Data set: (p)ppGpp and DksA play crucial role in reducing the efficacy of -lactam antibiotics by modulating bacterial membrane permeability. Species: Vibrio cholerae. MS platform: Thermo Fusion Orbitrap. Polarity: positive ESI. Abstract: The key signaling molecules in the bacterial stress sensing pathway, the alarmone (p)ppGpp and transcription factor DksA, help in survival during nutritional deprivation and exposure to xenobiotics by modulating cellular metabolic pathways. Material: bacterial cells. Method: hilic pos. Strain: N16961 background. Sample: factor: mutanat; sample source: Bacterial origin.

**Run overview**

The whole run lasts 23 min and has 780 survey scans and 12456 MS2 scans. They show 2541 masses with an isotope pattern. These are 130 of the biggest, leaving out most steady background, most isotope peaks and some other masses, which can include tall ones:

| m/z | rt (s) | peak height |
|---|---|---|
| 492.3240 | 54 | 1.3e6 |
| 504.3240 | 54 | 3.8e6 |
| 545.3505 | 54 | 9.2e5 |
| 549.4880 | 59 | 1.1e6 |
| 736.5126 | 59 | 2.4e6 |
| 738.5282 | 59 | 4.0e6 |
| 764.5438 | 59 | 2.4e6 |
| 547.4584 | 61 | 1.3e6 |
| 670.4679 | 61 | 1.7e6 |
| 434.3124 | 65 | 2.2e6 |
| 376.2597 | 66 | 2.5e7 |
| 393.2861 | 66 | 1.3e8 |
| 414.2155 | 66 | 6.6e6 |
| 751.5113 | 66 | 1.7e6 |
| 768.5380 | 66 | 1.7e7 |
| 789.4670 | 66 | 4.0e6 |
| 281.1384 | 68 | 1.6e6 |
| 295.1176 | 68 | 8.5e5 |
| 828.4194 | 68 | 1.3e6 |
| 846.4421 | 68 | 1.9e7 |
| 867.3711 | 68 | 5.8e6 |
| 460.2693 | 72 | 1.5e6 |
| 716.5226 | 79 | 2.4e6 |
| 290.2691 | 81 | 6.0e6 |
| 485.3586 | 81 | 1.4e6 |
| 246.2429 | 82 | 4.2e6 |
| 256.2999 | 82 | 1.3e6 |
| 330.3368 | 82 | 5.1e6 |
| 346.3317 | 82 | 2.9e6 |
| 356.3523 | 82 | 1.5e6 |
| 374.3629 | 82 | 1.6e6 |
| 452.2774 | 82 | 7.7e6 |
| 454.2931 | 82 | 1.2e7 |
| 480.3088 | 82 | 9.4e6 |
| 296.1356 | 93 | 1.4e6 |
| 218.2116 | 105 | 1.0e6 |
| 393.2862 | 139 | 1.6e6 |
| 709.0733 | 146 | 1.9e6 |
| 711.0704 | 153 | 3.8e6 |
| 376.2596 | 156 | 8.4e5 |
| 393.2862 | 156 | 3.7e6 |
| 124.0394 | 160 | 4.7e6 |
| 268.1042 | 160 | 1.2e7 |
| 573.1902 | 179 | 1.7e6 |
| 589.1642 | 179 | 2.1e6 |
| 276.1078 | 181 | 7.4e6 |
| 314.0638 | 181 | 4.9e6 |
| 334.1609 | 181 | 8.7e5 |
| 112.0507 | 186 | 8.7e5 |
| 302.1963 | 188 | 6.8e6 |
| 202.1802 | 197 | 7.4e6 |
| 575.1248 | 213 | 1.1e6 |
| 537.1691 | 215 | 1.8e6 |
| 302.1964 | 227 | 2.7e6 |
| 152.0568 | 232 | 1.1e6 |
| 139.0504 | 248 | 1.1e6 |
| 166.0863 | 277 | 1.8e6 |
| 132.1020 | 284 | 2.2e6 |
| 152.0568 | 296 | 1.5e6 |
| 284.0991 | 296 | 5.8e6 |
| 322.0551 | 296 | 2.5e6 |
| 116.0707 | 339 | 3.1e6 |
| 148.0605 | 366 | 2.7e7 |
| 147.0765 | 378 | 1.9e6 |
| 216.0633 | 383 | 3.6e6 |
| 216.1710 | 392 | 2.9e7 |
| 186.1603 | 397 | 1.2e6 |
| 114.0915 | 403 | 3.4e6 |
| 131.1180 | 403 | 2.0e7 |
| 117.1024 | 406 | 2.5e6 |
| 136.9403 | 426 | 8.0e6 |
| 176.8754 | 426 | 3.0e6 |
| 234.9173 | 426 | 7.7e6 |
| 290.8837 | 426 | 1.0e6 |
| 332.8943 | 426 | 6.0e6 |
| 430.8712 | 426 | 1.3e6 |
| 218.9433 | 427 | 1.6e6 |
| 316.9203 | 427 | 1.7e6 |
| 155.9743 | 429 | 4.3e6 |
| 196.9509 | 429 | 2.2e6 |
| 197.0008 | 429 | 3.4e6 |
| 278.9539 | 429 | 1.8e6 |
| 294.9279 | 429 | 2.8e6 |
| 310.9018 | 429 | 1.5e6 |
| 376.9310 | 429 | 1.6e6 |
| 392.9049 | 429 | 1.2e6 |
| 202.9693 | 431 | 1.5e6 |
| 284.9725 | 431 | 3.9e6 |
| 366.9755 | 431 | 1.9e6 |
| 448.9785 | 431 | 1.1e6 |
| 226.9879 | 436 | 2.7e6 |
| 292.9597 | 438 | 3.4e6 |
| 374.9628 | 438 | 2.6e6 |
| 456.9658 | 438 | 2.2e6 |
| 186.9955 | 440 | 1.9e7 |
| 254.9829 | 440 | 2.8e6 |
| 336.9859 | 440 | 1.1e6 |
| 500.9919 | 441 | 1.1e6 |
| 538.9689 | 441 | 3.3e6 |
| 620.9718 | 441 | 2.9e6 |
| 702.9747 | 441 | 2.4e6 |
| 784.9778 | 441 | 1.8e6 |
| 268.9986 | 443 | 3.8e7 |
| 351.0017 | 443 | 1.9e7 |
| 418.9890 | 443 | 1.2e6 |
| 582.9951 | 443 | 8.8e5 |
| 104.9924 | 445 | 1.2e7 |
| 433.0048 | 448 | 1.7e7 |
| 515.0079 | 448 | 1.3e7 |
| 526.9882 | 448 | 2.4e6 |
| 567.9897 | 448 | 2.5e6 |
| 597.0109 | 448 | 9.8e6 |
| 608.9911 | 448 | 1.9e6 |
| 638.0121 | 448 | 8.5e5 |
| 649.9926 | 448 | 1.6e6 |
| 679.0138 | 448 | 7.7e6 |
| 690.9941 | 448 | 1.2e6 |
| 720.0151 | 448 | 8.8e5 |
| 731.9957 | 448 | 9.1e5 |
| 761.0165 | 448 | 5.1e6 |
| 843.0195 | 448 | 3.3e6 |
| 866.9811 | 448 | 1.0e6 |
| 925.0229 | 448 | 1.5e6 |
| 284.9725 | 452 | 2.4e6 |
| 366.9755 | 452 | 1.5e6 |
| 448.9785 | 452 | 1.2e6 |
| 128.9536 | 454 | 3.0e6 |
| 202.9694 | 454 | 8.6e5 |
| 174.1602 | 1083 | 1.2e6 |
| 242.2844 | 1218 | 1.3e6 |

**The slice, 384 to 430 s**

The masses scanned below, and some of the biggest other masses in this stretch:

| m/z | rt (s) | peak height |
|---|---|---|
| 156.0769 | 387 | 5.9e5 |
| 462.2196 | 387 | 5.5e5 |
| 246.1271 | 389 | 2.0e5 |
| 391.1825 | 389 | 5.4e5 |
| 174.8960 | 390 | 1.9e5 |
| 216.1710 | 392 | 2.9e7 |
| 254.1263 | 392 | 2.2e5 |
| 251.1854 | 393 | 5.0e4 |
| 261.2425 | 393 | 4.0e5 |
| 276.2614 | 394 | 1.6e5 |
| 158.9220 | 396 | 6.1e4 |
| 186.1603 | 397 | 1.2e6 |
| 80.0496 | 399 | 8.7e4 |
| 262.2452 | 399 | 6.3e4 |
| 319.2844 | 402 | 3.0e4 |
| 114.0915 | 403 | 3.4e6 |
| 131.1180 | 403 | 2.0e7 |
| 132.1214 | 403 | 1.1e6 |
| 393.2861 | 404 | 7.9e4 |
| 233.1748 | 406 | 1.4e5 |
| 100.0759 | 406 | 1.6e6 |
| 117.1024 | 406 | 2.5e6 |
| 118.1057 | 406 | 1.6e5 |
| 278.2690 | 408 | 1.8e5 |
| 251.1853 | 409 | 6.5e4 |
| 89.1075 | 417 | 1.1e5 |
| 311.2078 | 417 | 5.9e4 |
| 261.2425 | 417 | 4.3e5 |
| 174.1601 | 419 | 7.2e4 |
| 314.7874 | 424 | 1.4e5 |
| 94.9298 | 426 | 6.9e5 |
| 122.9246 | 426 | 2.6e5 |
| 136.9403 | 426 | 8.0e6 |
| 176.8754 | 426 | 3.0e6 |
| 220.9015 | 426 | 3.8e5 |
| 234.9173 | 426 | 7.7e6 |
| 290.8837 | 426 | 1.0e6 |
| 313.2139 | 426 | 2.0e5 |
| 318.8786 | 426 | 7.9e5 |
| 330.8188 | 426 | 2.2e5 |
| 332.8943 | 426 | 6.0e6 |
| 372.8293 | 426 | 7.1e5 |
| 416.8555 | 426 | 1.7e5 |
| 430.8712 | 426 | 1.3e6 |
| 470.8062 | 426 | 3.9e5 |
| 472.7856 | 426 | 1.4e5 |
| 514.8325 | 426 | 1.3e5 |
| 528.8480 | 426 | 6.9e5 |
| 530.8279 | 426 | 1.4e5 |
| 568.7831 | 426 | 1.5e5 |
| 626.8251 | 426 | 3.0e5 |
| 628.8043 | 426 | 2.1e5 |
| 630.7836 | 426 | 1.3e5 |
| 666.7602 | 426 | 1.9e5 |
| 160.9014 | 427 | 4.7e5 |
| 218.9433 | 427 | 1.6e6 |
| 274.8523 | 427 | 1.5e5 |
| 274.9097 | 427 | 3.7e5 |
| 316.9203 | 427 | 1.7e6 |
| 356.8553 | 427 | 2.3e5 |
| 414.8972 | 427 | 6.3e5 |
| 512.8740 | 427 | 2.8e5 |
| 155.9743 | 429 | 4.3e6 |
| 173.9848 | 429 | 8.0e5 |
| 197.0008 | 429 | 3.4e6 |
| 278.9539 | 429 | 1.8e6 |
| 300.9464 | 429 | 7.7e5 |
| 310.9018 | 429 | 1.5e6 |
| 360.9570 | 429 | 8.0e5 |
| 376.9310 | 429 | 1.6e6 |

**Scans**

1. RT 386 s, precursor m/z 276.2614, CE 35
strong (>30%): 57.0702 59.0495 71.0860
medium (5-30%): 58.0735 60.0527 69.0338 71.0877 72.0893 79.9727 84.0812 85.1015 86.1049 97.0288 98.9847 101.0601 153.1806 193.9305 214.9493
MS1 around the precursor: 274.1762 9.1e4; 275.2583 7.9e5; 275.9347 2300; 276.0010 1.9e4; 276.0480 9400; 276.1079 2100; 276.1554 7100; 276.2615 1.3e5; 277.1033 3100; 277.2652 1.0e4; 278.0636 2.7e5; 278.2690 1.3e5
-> No confident match or formula.

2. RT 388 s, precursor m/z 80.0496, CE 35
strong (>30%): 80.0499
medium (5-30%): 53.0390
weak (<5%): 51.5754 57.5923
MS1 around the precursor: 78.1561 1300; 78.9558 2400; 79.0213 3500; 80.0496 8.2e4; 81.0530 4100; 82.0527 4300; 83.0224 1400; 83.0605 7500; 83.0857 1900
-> The ion is C5H6N+. This scan alone may not settle the call. (p = 0.96).
Peaks: m/z 53.0390 C4H5+ loss of HCN; m/z 80.0499 C5H6N+ (precursor)

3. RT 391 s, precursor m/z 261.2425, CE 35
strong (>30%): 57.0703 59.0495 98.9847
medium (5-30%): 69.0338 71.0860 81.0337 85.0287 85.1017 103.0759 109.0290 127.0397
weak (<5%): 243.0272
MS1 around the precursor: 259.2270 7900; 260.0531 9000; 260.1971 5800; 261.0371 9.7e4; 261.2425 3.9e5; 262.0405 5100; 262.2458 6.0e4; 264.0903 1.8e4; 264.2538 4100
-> [M+H]+ of C15H32O3; a weak lead is 1-[2-(2-methoxyethoxy)ethoxy]decane, CCCCCCCCCCOCCOCCOC or something close to it. (p = 0.63). Class: Organooxygen compounds.
Peaks: m/z 57.0703 C4H9+; m/z 59.0495 C3H7O+; m/z 69.0338 C4H5O+; m/z 71.0860 C5H11+; m/z 85.1017 C6H13+; m/z 103.0759 C5H11O2+

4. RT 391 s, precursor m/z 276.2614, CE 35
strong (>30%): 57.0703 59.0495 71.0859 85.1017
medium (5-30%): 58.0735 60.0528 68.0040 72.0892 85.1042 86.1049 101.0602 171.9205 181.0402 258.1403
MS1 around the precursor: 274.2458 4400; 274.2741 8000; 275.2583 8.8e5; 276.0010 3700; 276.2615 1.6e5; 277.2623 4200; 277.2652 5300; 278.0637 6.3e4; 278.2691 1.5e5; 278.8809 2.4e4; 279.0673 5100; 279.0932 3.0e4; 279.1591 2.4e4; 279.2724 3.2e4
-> Ion C16H35O3+, likely [M+H]+ of C16H34O3; structure open. The selected precursor is its M+1 isotope peak. (p = 0.89)

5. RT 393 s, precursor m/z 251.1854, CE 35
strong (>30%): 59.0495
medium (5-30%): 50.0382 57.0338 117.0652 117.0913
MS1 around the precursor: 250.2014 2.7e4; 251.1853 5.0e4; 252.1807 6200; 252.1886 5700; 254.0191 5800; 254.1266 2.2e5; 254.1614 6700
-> [M+H]+ of C12H26O5; best candidate, uncertain: Tetrapropylene glycol, CC(O)COC(C)COC(C)COC(C)CO. (p = 0.52). Class: Organooxygen compounds.
Structure candidates for C12H26O5 [M+H]+, most likely first: Tetrapropylene glycol, CC(O)COC(C)COC(C)COC(C)CO (0.52); CC(O)COC(C)COCC(C)OCC(C)O (0.06); 1-[2-[2-(2-hydroxypropoxy)propoxy]propoxy]propan-2-ol, CC(O)COCC(C)OCC(C)OCC(C)O (0.05); CC(O)COCC(C)OC(C)COCC(C)O (0.05); 3-[3-[3-(3-hydroxypropoxy)propoxy]propoxy]propan-1-ol, OCCCOCCCOCCCOCCCO (0.05); other (0.27)
Peaks: m/z 57.0338 C3H5O+; m/z 59.0495 C3H7O+; m/z 117.0913 C6H13O2+

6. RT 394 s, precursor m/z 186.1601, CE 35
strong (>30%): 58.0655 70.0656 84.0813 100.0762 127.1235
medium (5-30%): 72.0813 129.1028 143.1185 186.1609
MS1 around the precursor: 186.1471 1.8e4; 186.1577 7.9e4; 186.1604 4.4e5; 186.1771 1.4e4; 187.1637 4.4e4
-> Ion C9H20N3O+, likely [M+H]+ of C9H19N3O; structure open. (p = 0.77) The spectrum may be mixed.
Peaks: m/z 58.0655 C3H8N+; m/z 70.0656 C4H8N+; m/z 72.0813 C4H10N+; m/z 84.0813 C5H10N+; m/z 100.0762 C5H10NO+ loss of C4H10N2; m/z 127.1235 C7H15N2+ loss of C2H5NO; m/z 129.1028 C6H13N2O+ loss of C3H7N; m/z 143.1185 C7H15N2O+ loss of C2H5N; m/z 186.1609 C9H20N3O+ (precursor)

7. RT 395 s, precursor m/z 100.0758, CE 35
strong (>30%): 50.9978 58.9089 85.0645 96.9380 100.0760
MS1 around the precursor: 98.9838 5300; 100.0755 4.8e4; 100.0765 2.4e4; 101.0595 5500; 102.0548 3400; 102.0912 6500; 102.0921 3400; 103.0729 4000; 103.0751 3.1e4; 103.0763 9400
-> The ion is C5H10NO+. May be an in-source fragment.

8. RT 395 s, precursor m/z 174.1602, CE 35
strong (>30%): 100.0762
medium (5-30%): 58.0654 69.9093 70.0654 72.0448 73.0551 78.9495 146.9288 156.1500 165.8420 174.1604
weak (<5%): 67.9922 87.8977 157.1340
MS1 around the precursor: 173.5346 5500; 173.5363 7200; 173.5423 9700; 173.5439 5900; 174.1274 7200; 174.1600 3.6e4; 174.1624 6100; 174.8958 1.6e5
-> [M+H]+ of C8H19N3O; a weak lead is N-[3-(3-aminopropylamino)propyl]acetamide, CC(=O)NCCCNCCCN or something close to it. (p = 0.52) Class: Carboxylic acids and derivatives. The spectrum may be mixed.
Structure candidates for C8H19N3O [M+H]+, most likely first: N-[3-(3-aminopropylamino)propyl]acetamide, CC(=O)NCCCNCCCN (0.37); other (0.63)
Peaks: m/z 58.0654 C3H8N+; m/z 70.0654 C4H8N+; m/z 72.0448 C3H6NO+; m/z 100.0762 C5H10NO+ loss of C3H10N2; m/z 156.1500 C8H18N3+ loss of H2O; m/z 157.1340 C8H17N2O+ loss of NH3; m/z 174.1604 C8H20N3O+ (precursor)

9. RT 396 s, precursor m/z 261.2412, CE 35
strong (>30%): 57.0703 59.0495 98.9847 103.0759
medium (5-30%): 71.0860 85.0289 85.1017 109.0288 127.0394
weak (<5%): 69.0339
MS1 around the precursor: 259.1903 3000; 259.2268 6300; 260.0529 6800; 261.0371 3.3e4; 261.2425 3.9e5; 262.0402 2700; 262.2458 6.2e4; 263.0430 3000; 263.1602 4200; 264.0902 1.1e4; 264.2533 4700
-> [M+H]+ of C15H32O3; a weak lead is 1-[2-(2-methoxyethoxy)ethoxy]decane, CCCCCCCCCCOCCOCCOC or something close to it. (p = 0.63). Class: Organooxygen compounds.
Peaks: m/z 57.0703 C4H9+; m/z 59.0495 C3H7O+; m/z 69.0339 C4H5O+; m/z 71.0860 C5H11+; m/z 85.1017 C6H13+; m/z 103.0759 C5H11O2+

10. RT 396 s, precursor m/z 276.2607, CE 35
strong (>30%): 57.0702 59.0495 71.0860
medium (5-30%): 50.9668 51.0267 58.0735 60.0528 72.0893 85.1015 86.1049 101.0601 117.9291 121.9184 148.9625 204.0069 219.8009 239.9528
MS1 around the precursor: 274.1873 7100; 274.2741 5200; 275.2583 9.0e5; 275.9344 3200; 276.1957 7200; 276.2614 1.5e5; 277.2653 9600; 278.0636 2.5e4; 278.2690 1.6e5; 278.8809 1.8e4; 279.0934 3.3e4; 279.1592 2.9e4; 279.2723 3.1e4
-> Tentative composition C16H35O3+. The selected precursor is its M+1 isotope peak. (p = 0.58)

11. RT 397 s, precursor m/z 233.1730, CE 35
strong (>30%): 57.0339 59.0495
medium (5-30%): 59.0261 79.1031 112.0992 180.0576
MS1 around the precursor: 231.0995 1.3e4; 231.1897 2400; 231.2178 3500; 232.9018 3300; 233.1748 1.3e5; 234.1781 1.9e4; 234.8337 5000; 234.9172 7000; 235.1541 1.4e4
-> Not annotated.

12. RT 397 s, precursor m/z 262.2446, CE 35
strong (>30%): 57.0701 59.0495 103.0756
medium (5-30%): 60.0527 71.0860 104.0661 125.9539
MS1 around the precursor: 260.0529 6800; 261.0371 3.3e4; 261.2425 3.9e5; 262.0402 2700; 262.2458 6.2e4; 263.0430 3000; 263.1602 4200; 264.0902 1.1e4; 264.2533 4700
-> Unknown.

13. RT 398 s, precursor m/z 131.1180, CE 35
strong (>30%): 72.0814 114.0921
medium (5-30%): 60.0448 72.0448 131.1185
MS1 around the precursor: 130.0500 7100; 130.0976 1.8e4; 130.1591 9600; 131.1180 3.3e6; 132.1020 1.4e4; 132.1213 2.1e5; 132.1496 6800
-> [M+H]+ of C6H14N2O, probably N-acetylputrescine, CC(=O)NCCCCN. (p = 0.83). Class: Carboximidic acids and derivatives.
Structure candidates for C6H14N2O [M+H]+, most likely first: N-acetylputrescine, CC(=O)NCCCCN (0.83); other (0.17)
Peaks: m/z 60.0448 C2H6NO+ loss of C4H9N; m/z 72.0448 C3H6NO+ loss of C3H9N; m/z 72.0814 C4H10N+ loss of C2H5NO; m/z 114.0921 C6H12NO+ loss of NH3; m/z 131.1185 C6H15N2O+ (precursor)

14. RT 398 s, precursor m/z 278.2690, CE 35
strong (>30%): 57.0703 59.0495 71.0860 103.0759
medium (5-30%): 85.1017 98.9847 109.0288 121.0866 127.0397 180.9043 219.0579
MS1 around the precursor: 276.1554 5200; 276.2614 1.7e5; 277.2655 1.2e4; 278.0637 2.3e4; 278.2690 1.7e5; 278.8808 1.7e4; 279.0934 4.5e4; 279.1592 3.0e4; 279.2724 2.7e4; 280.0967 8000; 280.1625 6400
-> [M+NH4]+ of C15H32O3; a weak lead is 1-[2-(2-methoxyethoxy)ethoxy]decane, CCCCCCCCCCOCCOCCOC or something close to it. (p = 0.51). Class: Organooxygen compounds.
Peaks: m/z 57.0703 C4H9+; m/z 59.0495 C3H7O+; m/z 71.0860 C5H11+; m/z 85.1017 C6H13+; m/z 103.0759 C5H11O2+; m/z 121.0866 C5H13O3+

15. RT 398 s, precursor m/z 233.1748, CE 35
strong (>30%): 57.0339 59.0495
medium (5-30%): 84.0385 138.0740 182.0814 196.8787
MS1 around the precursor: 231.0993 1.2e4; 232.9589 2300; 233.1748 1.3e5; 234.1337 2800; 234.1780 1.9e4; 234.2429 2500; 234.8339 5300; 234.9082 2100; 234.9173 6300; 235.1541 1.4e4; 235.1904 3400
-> Tentative composition C12H25O4+. (p = 0.86).
Peaks: m/z 57.0339 C3H5O+; m/z 59.0495 C3H7O+

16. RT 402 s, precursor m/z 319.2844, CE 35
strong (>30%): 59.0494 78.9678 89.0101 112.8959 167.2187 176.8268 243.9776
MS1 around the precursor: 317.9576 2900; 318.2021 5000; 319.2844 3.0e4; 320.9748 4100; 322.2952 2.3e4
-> The ion is C18H39O4+. This scan alone may not settle the call. Some main peaks are unassigned, so the spectrum may be mixed.

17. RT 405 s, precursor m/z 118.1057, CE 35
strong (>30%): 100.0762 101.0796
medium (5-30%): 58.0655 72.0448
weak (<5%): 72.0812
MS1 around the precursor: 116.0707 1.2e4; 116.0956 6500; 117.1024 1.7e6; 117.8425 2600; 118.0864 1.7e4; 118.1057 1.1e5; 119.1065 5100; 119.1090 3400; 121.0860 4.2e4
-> Ion C5H13N2O+, likely [M+H]+ of C5H12N2O; structure open. The selected precursor is its M+1 isotope peak. (p = 0.91)

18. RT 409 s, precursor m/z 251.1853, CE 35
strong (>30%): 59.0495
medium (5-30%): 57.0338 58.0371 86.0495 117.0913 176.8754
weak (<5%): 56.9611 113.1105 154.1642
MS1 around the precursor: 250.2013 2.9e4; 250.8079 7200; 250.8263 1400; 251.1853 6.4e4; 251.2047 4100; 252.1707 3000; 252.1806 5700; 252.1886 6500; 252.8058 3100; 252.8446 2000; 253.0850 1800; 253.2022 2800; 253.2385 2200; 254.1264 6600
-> [M+H]+ of C12H26O5; best candidate, uncertain: Tetrapropylene glycol, CC(O)COC(C)COC(C)COC(C)CO. (p = 0.53). Class: Organooxygen compounds.
Structure candidates for C12H26O5 [M+H]+, most likely first: Tetrapropylene glycol, CC(O)COC(C)COC(C)COC(C)CO (0.53); CC(O)COC(C)COCC(C)OCC(C)O (0.06); 1-[2-[2-(2-hydroxypropoxy)propoxy]propoxy]propan-2-ol, CC(O)COCC(C)OCC(C)OCC(C)O (0.05); CC(O)COCC(C)OC(C)COCC(C)O (0.05); 3-[3-[3-(3-hydroxypropoxy)propoxy]propoxy]propan-1-ol, OCCCOCCCOCCCOCCCO (0.05); other (0.26)
Peaks: m/z 57.0338 C3H5O+; m/z 59.0495 C3H7O+; m/z 117.0913 C6H13O2+

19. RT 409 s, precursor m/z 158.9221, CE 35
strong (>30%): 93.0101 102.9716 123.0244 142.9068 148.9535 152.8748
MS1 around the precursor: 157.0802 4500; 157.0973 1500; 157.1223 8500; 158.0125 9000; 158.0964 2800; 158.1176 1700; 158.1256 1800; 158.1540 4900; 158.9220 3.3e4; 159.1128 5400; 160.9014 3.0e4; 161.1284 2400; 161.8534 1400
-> Reads as inorganic or metal-containing ion. (p = 0.65)

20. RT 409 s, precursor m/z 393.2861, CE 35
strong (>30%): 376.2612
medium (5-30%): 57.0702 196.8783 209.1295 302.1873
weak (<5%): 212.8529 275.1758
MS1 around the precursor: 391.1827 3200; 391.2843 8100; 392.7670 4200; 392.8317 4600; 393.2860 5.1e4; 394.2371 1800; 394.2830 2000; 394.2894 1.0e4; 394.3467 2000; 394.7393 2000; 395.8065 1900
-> [M+NH4]+ of C21H33N3O3; a weak lead is CC(C)(C)C(=O)Nc1cc(NC(=O)C(C)(C)C)cc(NC(=O)C(C)(C)C)c1 or something close to it. (p = 0.50). Class: Benzene and substituted derivatives.
Structure candidates for C21H33N3O3 [M+NH4]+, most likely first: CC(C)(C)C(=O)Nc1cc(NC(=O)C(C)(C)C)cc(NC(=O)C(C)(C)C)c1 (0.36); other (0.64)
Peaks: m/z 57.0702 C4H9+; m/z 209.1295 C11H17N2O2+; m/z 275.1758 C16H23N2O2+; m/z 376.2612 C21H34N3O3+ loss of NH3

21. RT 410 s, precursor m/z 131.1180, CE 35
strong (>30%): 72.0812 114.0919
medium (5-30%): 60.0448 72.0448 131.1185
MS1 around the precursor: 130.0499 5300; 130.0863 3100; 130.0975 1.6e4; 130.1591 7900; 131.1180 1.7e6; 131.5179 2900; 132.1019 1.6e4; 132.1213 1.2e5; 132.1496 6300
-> [M+H]+ of C6H14N2O, probably N-acetylputrescine, CC(=O)NCCCCN. (p = 0.83). Class: Carboximidic acids and derivatives.
Structure candidates for C6H14N2O [M+H]+, most likely first: N-acetylputrescine, CC(=O)NCCCCN (0.83); other (0.17)
Peaks: m/z 60.0448 C2H6NO+ loss of C4H9N; m/z 72.0448 C3H6NO+ loss of C3H9N; m/z 72.0812 C4H10N+ loss of C2H5NO; m/z 114.0919 C6H12NO+ loss of NH3; m/z 131.1185 C6H15N2O+ (precursor)

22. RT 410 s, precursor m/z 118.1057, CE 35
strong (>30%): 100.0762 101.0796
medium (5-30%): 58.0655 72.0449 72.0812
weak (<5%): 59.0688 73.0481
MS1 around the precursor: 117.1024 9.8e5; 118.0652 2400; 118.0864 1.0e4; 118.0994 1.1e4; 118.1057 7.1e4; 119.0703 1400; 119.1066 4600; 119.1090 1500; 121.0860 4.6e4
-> Ion C5H13N2O+, likely [M+H]+ of C5H12N2O; structure open. The selected precursor is its M+1 isotope peak. (p = 0.91)

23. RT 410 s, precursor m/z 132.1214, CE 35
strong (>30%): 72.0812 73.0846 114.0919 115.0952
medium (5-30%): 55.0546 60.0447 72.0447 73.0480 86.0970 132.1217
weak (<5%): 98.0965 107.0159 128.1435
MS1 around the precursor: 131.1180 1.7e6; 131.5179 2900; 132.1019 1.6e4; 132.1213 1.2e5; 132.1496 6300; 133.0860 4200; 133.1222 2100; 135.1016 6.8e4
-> C6H14N2O, seen as [M+H]+; assigned to N-acetylputrescine, CC(=O)NCCCCN. (p = 0.93) Class: Carboximidic acids and derivatives. The selected precursor is its M+1 isotope peak.

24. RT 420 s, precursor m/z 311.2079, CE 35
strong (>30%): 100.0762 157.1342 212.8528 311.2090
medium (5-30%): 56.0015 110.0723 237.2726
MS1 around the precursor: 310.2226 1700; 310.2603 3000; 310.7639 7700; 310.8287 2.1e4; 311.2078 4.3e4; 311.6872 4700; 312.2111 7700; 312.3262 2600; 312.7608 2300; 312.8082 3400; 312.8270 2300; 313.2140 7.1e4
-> Not annotated.

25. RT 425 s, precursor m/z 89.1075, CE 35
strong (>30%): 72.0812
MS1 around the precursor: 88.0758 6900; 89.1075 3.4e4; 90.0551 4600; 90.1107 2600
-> Ion C4H13N2+, likely [M+H]+ of C4H12N2; structure open. (p = 0.83). Class: Organonitrogen compounds. This scan alone may not settle the call.
Structure candidates for C4H12N2 [M+H]+, most likely first: Putrescine, NCCCCN (0.14); 1,1-Dimethylethylenediamine, CN(C)CCN (0.04); N-Ethylethylenediamine, CCNCCN (0.04); N'-methylpropane-1,3-diamine, CNCCCN (0.03); other (0.75)
Peaks: m/z 72.0812 C4H10N+ loss of NH3

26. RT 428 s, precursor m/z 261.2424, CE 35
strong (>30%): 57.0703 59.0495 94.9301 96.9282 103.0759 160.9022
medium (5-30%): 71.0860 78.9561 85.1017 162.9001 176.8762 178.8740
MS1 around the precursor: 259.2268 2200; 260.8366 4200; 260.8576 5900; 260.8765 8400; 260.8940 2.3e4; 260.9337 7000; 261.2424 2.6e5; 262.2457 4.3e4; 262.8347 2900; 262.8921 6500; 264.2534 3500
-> [M+H]+ of C15H32O3; a weak lead is 1-[2-(2-methoxyethoxy)ethoxy]decane, CCCCCCCCCCOCCOCCOC or something close to it. (p = 0.57). Class: Organooxygen compounds. This scan alone may not settle the call.
Peaks: m/z 57.0703 C4H9+; m/z 59.0495 C3H7O+; m/z 71.0860 C5H11+; m/z 85.1017 C6H13+; m/z 103.0759 C5H11O2+

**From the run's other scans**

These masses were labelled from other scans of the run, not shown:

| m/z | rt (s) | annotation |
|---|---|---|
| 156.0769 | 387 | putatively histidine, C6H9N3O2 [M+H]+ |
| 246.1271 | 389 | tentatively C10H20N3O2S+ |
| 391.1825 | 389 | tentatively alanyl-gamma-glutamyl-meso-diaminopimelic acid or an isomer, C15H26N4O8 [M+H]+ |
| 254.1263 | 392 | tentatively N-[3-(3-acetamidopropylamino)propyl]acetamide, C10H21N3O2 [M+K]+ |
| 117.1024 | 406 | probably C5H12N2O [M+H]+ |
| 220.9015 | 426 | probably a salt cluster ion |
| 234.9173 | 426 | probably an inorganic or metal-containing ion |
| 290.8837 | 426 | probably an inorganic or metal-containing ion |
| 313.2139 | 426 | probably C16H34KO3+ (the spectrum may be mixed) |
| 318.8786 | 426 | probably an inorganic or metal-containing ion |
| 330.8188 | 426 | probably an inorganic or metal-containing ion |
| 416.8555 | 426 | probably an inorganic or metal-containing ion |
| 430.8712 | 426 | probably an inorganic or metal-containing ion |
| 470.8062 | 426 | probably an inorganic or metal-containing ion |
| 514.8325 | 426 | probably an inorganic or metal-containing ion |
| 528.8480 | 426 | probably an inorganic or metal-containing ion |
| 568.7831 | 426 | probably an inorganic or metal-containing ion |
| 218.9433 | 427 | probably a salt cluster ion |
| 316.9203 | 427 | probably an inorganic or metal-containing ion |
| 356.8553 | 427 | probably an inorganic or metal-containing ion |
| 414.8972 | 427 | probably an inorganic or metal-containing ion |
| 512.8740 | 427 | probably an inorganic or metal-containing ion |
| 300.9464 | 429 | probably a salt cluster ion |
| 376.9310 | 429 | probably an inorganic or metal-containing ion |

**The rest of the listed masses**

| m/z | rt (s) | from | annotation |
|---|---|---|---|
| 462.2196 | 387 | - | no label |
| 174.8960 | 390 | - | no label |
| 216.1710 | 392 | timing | probably [M+H]+ of the molecule that gives 254.1263 (C10H21N3O2) |
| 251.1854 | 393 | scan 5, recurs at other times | tentatively Tetrapropylene glycol, C12H26O5 [M+H]+, usually a lab contaminant (perhaps background, or a peak's tail) |
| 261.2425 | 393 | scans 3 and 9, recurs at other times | tentatively 1-[2-(2-methoxyethoxy)ethoxy]decane or an isomer, C15H32O3 [M+H]+, usually a lab contaminant (perhaps background, or a peak's tail) |
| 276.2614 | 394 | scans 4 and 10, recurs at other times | perhaps an isotope peak of C16H35O3+ (perhaps background, or a peak's tail) |
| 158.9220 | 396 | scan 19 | probably an inorganic or metal-containing ion |
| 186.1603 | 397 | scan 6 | probably C9H19N3O [M+H]+ (the spectrum may be mixed) |
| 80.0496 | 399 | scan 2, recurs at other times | probably C5H6N+ (perhaps background, or a peak's tail) |
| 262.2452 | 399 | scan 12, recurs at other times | no label (perhaps background, or a peak's tail) |
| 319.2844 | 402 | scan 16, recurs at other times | probably C18H39O4+ (the spectrum may be mixed) (perhaps background, or a peak's tail) |
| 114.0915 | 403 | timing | probably [M+H-NH3]+ of the molecule that gives 131.1180 (likely N-acetylputrescine) |
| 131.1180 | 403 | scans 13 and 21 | likely N-acetylputrescine, C6H14N2O [M+H]+ |
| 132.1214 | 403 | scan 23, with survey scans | probably an isotope peak of 131.1180 |
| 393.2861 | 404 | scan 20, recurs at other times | tentatively CC(C)(C)C(=O)Nc1cc(NC(=O)C(C)(C)C)cc(NC(=O)C(C)(C)C)c1 or an isomer, C21H33N3O3 [M+NH4]+, usually a lab contaminant (perhaps background, or a peak's tail) |
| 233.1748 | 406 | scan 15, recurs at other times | tentatively C12H25O4+ (perhaps background, or a peak's tail) |
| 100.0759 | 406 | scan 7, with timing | probably [M+H-NH3]+ of the molecule that gives 117.1024 (C5H12N2O) |
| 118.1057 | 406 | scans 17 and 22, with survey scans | probably an isotope peak of 117.1024 |
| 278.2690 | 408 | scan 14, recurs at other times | tentatively 1-[2-(2-methoxyethoxy)ethoxy]decane or an isomer, C15H32O3 [M+NH4]+, usually a lab contaminant (perhaps background, or a peak's tail) |
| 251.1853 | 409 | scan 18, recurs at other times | tentatively Tetrapropylene glycol, C12H26O5 [M+H]+, usually a lab contaminant (perhaps background, or a peak's tail) |
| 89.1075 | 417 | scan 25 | probably C4H12N2 [M+H]+ |
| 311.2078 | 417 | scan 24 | no label |
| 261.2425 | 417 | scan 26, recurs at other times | tentatively 1-[2-(2-methoxyethoxy)ethoxy]decane or an isomer, C15H32O3 [M+H]+, usually a lab contaminant (perhaps background, or a peak's tail) |
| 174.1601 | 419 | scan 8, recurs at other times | tentatively N-[3-(3-aminopropylamino)propyl]acetamide or an isomer, C8H19N3O [M+H]+ (the spectrum may be mixed) (perhaps background, or a peak's tail) |
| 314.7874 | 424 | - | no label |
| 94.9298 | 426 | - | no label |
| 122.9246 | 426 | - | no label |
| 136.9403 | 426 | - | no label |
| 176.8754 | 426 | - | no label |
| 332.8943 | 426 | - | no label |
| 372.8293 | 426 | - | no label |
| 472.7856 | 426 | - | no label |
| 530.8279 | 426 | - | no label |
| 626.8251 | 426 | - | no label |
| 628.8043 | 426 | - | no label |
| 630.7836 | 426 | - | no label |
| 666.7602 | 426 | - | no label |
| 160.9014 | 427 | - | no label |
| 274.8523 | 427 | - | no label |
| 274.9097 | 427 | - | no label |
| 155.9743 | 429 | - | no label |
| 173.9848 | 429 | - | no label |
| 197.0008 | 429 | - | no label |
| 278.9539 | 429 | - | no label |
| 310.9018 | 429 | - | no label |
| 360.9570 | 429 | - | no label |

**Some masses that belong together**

- At 392 s, 2 masses probably come from one molecule, tentatively N-[3-(3-acetamidopropylamino)propyl]acetamide (C10H21N3O2): 254.1263 [M+K]+ and 216.1710 [M+H]+.
- At 403 s, 2 masses probably come from one molecule, likely N-acetylputrescine (C6H14N2O): 131.1180 [M+H]+ and 114.0915 [M+H-NH3]+.
- At 406 s, 2 masses probably come from one molecule, C5H12N2O: 117.1024 [M+H]+ and 100.0759 [M+H-NH3]+.